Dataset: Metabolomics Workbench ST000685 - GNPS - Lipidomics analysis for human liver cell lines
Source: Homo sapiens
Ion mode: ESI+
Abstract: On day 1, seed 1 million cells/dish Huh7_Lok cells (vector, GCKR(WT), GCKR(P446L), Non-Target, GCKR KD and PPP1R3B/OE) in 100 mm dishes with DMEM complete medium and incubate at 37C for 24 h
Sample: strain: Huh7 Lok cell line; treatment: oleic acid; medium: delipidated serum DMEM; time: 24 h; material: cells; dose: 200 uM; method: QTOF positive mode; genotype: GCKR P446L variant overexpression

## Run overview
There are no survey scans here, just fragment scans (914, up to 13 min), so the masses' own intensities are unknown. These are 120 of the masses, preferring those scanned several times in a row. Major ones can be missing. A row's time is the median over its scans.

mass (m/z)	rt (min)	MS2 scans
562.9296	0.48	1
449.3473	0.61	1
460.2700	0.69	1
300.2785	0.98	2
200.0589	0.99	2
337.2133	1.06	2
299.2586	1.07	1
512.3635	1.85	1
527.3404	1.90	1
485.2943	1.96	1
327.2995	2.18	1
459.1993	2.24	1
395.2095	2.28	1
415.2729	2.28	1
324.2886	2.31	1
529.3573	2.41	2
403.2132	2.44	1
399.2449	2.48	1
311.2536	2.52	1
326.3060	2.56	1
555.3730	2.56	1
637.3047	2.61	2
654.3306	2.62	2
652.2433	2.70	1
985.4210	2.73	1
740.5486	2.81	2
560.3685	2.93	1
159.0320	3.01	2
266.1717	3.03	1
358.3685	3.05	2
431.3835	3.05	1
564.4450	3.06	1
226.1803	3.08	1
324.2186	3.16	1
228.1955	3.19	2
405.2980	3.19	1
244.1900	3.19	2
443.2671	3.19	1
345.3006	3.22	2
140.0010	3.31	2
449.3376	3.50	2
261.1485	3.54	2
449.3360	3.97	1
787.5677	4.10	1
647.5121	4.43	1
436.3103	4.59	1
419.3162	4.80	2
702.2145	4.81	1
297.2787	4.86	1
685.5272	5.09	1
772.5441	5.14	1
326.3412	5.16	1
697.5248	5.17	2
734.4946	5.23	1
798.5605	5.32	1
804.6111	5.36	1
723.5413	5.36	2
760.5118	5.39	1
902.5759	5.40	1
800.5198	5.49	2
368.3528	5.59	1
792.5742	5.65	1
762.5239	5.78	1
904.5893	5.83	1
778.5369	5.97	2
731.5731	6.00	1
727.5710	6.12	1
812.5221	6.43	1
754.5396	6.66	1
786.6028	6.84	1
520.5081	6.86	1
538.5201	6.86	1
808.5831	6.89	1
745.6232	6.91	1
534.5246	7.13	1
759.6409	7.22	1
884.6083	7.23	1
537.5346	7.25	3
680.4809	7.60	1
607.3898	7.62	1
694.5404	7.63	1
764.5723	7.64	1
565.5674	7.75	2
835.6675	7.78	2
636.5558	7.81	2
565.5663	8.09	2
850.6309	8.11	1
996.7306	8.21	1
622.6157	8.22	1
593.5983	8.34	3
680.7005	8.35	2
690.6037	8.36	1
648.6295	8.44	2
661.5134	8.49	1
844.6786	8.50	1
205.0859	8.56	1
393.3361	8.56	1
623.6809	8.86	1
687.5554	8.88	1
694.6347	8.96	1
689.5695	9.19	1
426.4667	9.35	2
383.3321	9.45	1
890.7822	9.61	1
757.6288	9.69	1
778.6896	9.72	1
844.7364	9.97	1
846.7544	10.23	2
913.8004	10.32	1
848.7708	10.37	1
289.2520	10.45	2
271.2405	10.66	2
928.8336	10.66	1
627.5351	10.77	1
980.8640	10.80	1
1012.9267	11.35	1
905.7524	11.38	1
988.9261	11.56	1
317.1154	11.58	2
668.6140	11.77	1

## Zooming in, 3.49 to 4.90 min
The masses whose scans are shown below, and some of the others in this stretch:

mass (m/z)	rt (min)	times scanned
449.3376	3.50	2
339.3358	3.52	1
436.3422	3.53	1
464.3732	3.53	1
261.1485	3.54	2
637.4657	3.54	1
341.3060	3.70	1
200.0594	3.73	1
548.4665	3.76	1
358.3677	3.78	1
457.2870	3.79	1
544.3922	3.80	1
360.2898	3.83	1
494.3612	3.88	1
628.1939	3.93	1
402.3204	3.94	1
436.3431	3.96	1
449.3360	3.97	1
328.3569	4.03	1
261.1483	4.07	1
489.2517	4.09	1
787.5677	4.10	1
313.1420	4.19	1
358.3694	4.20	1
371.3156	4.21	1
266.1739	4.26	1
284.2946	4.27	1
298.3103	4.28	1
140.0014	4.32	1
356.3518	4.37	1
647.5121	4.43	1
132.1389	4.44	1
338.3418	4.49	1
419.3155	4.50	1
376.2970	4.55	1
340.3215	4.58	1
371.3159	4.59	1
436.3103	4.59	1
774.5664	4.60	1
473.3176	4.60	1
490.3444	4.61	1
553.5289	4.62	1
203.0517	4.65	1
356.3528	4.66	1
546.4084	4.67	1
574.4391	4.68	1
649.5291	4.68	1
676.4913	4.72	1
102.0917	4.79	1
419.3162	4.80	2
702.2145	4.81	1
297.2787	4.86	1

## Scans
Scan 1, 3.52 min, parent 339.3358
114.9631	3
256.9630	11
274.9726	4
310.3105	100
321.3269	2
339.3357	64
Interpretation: Candidate ion formulas, none certain: C21H43N2O+, score 0.88. If right, neutral C21H42N2O, [M+H]+. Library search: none.

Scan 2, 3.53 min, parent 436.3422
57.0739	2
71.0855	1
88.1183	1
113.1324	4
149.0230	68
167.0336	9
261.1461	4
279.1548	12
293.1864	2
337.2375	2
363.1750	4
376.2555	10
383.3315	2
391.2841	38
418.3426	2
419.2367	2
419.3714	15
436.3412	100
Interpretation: Likely formula C26H42O4 ([M+NH4]+, ion C26H46NO4+). Confidence 0.82. Class: Benzene and substituted derivatives. This scan alone may not settle the call.
Peak formulas, by exact mass:
436.3412: C26H46NO4+ precursor
391.2841: C24H39O4+ (loss of C2H7N)
167.0336: C8H7O4+
149.0230: C8H5O3+
113.1324: C8H17+

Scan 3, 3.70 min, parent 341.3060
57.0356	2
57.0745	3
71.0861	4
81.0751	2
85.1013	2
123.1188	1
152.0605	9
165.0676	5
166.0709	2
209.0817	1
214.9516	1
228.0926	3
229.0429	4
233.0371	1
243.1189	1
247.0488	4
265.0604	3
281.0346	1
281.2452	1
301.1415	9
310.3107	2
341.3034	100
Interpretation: Tentative composition C21H41O3+.

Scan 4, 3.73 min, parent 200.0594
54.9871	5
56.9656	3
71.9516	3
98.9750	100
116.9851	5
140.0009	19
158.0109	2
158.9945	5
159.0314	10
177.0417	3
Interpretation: Probably not a sample metabolite as such: calcium adduct ion, CaC7H14NO3+. Confidence 0.58.

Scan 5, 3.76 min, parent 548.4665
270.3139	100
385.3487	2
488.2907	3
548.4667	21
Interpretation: Candidate ion formulas, none certain: C34H62NO4+, score 0.52. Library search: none.

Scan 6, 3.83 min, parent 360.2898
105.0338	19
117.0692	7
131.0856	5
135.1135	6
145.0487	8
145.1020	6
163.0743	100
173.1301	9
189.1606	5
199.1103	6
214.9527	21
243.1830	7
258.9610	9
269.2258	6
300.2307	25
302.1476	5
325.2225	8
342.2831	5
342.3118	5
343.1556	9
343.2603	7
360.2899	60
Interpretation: The ion is C23H38NO2+. Confidence 0.97.
Peak formulas, by exact mass:
360.2899: C23H38NO2+ precursor
343.2603: C23H35O2+ (loss of NH3)
300.2307: C20H30NO+ (loss of C3H8O)
269.2258: C20H29+ (loss of C3H9NO2)
163.0743: C10H11O2+
131.0856: C10H11+
117.0692: C9H9+
105.0338: C7H5O+

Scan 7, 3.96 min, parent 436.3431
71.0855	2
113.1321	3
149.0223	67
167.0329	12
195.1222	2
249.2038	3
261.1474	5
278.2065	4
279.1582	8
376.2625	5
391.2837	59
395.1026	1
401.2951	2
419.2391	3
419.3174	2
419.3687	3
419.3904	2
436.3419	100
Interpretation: Likely formula C26H42O4 ([M+NH4]+, ion C26H46NO4+). Confidence 0.93. Class: Benzene and substituted derivatives.
Peak formulas, by exact mass:
436.3419: C26H46NO4+ precursor
391.2837: C24H39O4+ (loss of C2H7N)
279.1582: C16H23O4+
167.0329: C8H7O4+
149.0223: C8H5O3+
113.1321: C8H17+

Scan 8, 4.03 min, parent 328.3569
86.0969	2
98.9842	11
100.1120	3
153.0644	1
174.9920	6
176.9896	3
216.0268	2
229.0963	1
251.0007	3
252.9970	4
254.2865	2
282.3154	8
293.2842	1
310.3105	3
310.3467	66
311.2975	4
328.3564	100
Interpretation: Likely formula C21H45NO ([M+H]+, ion C21H46NO+). Confidence 0.98.
Peak formulas, by exact mass:
328.3564: C21H46NO+ precursor
310.3467: C21H44N+ (loss of H2O)
282.3154: C19H40N+ (loss of C2H6O)
100.1120: C6H14N+

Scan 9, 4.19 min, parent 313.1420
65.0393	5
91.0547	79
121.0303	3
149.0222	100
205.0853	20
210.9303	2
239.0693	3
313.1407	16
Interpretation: Benzyl butyl phthalate, CCCCOC(=O)c1ccccc1C(=O)OCc1ccccc1 or a close isomer (C19H20O4, [M+H]+). Confidence 0.96. Class: Benzene and substituted derivatives.
Structure candidates for C19H20O4 [M+H]+, most likely first:
Benzyl butyl phthalate, CCCCOC(=O)c1ccccc1C(=O)OCc1ccccc1: 42%
something else: 58%
Peak formulas, by exact mass:
313.1407: C19H21O4+ precursor
205.0853: C12H13O3+
149.0222: C8H5O3+
91.0547: C7H7+
65.0393: C5H5+

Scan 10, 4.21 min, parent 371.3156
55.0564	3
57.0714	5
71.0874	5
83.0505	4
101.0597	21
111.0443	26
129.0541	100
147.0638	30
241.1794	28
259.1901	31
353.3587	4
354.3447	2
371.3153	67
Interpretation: Likely formula C22H42O4 ([M+H]+, ion C22H43O4+). Confidence 0.99. Class: Fatty Acyls.
Peak formulas, by exact mass:
371.3153: C22H43O4+ precursor
259.1901: C14H27O4+
241.1794: C14H25O3+
147.0638: C6H11O4+
129.0541: C6H9O3+
111.0443: C6H7O2+
101.0597: C5H9O2+

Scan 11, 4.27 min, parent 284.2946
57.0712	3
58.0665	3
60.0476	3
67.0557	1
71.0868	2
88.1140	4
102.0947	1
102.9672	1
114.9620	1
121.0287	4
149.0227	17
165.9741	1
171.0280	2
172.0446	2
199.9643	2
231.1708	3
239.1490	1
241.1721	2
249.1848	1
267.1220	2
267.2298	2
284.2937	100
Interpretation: Tentative composition C18H38NO+.

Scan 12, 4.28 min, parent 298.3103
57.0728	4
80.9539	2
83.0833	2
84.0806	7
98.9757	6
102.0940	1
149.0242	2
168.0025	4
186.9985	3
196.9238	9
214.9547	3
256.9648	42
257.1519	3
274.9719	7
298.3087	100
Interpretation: Tentative composition C19H40NO+.

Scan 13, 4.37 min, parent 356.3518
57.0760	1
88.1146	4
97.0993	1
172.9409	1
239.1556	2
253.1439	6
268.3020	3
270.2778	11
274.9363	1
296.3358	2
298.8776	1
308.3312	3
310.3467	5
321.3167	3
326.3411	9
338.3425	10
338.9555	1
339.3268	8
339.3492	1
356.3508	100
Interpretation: Likely formula C22H45NO2 ([M+H]+, ion C22H46NO2+). Confidence 0.96.
Peak formulas, by exact mass:
356.3508: C22H46NO2+ precursor
339.3268: C22H43O2+ (loss of NH3)
338.3425: C22H44NO+ (loss of H2O)
326.3411: C21H44NO+ (loss of CH2O)
310.3467: C21H44N+ (loss of CH2O2)
308.3312: C21H42N+ (loss of CH4O2)
270.2778: C17H36NO+ (loss of C5H10O)

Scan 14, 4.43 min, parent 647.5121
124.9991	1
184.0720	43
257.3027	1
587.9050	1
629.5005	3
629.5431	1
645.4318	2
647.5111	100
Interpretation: sphingomyelin; SM 30:1;O2; C35H71N2O6P; [M+H]+.
Peak formulas, by exact mass:
647.5111: C35H72N2O6P+ precursor
629.5005: C35H70N2O5P+ (loss of H2O)
184.0720: C5H15NO4P+

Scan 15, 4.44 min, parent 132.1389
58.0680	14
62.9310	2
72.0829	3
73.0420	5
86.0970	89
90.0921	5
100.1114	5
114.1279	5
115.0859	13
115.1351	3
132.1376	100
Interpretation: Likely formula C7H17NO ([M+H]+, ion C7H18NO+). Confidence 0.92.
Peak formulas, by exact mass:
132.1376: C7H18NO+ precursor
114.1279: C7H16N+ (loss of H2O)
100.1114: C6H14N+ (loss of CH4O)
90.0921: C4H12NO+ (loss of C3H6)
86.0970: C5H12N+ (loss of C2H6O)

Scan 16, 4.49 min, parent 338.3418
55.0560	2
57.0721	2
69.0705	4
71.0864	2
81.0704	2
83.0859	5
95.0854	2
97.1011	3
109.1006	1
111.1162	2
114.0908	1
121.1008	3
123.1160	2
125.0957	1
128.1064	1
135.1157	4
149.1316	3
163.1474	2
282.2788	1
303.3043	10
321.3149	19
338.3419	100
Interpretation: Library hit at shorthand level: FA 22:1 amide | C22H43NO | [M+H]+. The chain is known only by its carbons and double bonds.
Peak formulas, by exact mass:
338.3419: C22H44NO+ precursor
321.3149: C22H41O+ (loss of NH3)
303.3043: C22H39+ (loss of H2O + NH3)
163.1474: C12H19+
149.1316: C11H17+
135.1157: C10H15+
128.1064: C7H14NO+
125.0957: C8H13O+
123.1160: C9H15+
121.1008: C9H13+
114.0908: C6H12NO+
111.1162: C8H15+
109.1006: C8H13+
97.1011: C7H13+
95.0854: C7H11+
83.0859: C6H11+
81.0704: C6H9+
71.0864: C5H11+
69.0705: C5H9+

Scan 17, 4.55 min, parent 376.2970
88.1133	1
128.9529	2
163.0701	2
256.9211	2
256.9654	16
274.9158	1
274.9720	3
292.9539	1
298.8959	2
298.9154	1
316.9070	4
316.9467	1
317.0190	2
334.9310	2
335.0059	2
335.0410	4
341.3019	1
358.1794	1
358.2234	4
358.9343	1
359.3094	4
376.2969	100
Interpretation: Appears at about the same time as scan 16, and the two masses fit one molecule, C22H43NO, as [M+H]+ there and [M+K]+ here. The ion is then C22H43KNO+.

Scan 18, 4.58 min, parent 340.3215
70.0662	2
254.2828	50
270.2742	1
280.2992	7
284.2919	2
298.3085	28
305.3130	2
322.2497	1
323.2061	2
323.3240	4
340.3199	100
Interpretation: Tentative composition C21H42NO2+. Confidence 0.79.
Peak formulas, by exact mass:
340.3199: C21H42NO2+ precursor
298.3085: C19H40NO+ (loss of C2H2O)
284.2919: C18H38NO+ (loss of C3H4O)
280.2992: C19H38N+ (loss of C2H4O2)
254.2828: C17H36N+ (loss of C4H6O2)

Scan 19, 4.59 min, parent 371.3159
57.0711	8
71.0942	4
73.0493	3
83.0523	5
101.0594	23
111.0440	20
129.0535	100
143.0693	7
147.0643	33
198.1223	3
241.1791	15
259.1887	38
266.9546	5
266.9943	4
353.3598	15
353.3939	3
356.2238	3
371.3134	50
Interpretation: Likely formula C22H42O4 ([M+H]+, ion C22H43O4+). Confidence 0.97.
Peak formulas, by exact mass:
371.3134: C22H43O4+ precursor
259.1887: C14H27O4+
241.1791: C14H25O3+
147.0643: C6H11O4+
143.0693: C7H11O3+
129.0535: C6H9O3+
111.0440: C6H7O2+
101.0594: C5H9O2+

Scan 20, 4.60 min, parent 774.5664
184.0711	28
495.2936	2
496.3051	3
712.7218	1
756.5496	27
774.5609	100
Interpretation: Tentatively the lipid PS O-36:2 (C42H80NO9P, [M+H]+). Confidence 0.53.
Peak formulas, by exact mass:
774.5609: C42H81NO9P+ precursor
756.5496: C42H79NO8P+ (loss of H2O)
496.3051: C23H47NO8P+

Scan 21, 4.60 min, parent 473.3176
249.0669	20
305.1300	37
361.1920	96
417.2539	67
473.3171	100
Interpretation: Tentative composition C29H46O3P+. Confidence 0.72.
Peak formulas, by exact mass:
473.3171: C29H46O3P+ precursor
417.2539: C25H38O3P+ (loss of C4H8)
361.1920: C21H30O3P+
305.1300: C17H22O3P+
249.0669: C13H14O3P+

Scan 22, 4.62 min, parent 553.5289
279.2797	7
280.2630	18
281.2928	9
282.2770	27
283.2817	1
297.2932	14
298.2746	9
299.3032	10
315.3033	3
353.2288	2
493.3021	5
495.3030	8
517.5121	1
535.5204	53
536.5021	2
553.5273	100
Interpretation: Likely formula C34H68N2O3 ([M+H]+, ion C34H69N2O3+). Confidence 0.96.
Structure candidates for C34H68N2O3 [M+H]+, most likely first:
CCCCCCCCCCCCCCCC(=O)NCCNC(=O)CCCCCCCCCCCCCCCO (in silico): 13%
CCCCCCCCCCCCCCCC(=O)NCCNC(=O)CC(O)CCCCCCCCCCCCC (in silico): 4%
something else: 83%
Peak formulas, by exact mass:
553.5273: C34H69N2O3+ precursor
535.5204: C34H67N2O2+ (loss of H2O)
299.3032: C18H39N2O+
298.2746: C18H36NO2+
282.2770: C18H36NO+
281.2928: C18H37N2+
280.2630: C18H34NO+
279.2797: C18H35N2+

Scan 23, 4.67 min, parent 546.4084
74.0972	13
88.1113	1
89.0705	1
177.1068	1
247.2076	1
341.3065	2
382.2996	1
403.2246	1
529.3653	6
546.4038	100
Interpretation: Low-mass fragments fit 88.1113 C5H14N+, 74.0972 C4H12N+. Formula: undetermined. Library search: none.

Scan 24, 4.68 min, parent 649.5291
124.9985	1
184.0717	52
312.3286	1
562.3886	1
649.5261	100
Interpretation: Lipid: SM 30:0;O2 (C35H73N2O6P, [M+H]+). Only the total of carbons and double bonds is known.
Peak formulas, by exact mass:
649.5261: C35H74N2O6P+ precursor
184.0717: C5H15NO4P+

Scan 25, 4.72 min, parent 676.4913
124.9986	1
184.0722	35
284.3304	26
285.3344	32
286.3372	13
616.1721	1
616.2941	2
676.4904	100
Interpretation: Lipid: PC 28:1 (C36H70NO8P, [M+H]+). Only the total of carbons and double bonds is known.
Peak formulas, by exact mass:
676.4904: C36H71NO8P+ precursor
284.3304: C19H42N+
184.0722: C5H15NO4P+

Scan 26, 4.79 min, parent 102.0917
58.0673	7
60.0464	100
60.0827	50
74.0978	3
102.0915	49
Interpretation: Tentative composition C5H12NO+.

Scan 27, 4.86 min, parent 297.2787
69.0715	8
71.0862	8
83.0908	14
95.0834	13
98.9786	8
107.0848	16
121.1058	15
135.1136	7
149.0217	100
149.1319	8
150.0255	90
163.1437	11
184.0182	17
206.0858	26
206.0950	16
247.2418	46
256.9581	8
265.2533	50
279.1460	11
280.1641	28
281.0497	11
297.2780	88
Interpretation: Neutral losses: CH4O to 265.2533. Low-mass fragments fit 71.0862 C5H11+. Formula: undetermined. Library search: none.

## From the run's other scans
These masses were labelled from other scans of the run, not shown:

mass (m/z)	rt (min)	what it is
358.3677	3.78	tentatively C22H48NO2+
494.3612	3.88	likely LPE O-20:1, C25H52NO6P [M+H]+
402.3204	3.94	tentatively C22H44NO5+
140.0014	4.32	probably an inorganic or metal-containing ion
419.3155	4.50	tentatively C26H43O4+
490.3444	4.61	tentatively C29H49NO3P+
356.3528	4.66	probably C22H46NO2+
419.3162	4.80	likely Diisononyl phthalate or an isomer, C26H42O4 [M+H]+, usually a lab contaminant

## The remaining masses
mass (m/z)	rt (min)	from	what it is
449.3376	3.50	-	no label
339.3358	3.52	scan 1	no label
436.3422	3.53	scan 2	probably C26H42O4 [M+NH4]+
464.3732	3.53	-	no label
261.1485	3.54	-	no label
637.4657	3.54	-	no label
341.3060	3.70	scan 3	tentatively C21H41O3+
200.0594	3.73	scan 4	probably a calcium adduct ion
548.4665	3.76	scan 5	no label
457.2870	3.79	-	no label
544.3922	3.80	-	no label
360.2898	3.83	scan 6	C23H38NO2+
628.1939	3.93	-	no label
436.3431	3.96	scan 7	probably C26H42O4 [M+NH4]+
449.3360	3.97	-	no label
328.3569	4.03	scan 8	probably C21H45NO [M+H]+
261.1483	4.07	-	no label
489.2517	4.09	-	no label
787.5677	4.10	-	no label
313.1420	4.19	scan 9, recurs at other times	Benzyl butyl phthalate or an isomer, C19H20O4 [M+H]+, usually a lab contaminant (perhaps background, or a peak's tail)
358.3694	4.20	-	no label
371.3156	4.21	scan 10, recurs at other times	probably C22H42O4 [M+H]+ (perhaps background, or a peak's tail)
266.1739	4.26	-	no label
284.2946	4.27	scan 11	tentatively C18H38NO+
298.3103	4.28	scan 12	tentatively C19H40NO+
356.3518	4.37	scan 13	probably C22H45NO2 [M+H]+
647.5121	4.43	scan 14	SM 30:1;O2, C35H71N2O6P [M+H]+
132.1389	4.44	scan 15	probably C7H17NO [M+H]+
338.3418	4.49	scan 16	putatively FA 22:1 amide, C22H43NO [M+H]+, usually a lab contaminant
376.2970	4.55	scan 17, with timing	probably [M+K]+ of the molecule that gives 338.3418 (putatively FA 22:1 amide), usually a lab contaminant
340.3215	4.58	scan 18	tentatively C21H42NO2+
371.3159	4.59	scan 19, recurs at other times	probably C22H42O4 [M+H]+ (perhaps background, or a peak's tail)
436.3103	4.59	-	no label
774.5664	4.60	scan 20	tentatively PS O-36:2, C42H80NO9P [M+H]+
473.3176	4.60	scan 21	tentatively C29H46O3P+
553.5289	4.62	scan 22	probably C34H68N2O3 [M+H]+
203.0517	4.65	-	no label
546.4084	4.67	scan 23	no label
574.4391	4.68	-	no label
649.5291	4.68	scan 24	SM 30:0;O2, C35H73N2O6P [M+H]+
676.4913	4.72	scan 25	PC 28:1, C36H70NO8P [M+H]+
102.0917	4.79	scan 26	tentatively C5H12NO+
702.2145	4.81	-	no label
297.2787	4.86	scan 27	no label

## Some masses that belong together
- At 4.49 min, 2 masses probably come from one molecule, putatively FA 22:1 amide (C22H43NO), usually a lab contaminant: 338.3418 [M+H]+ and 376.2970 [M+K]+.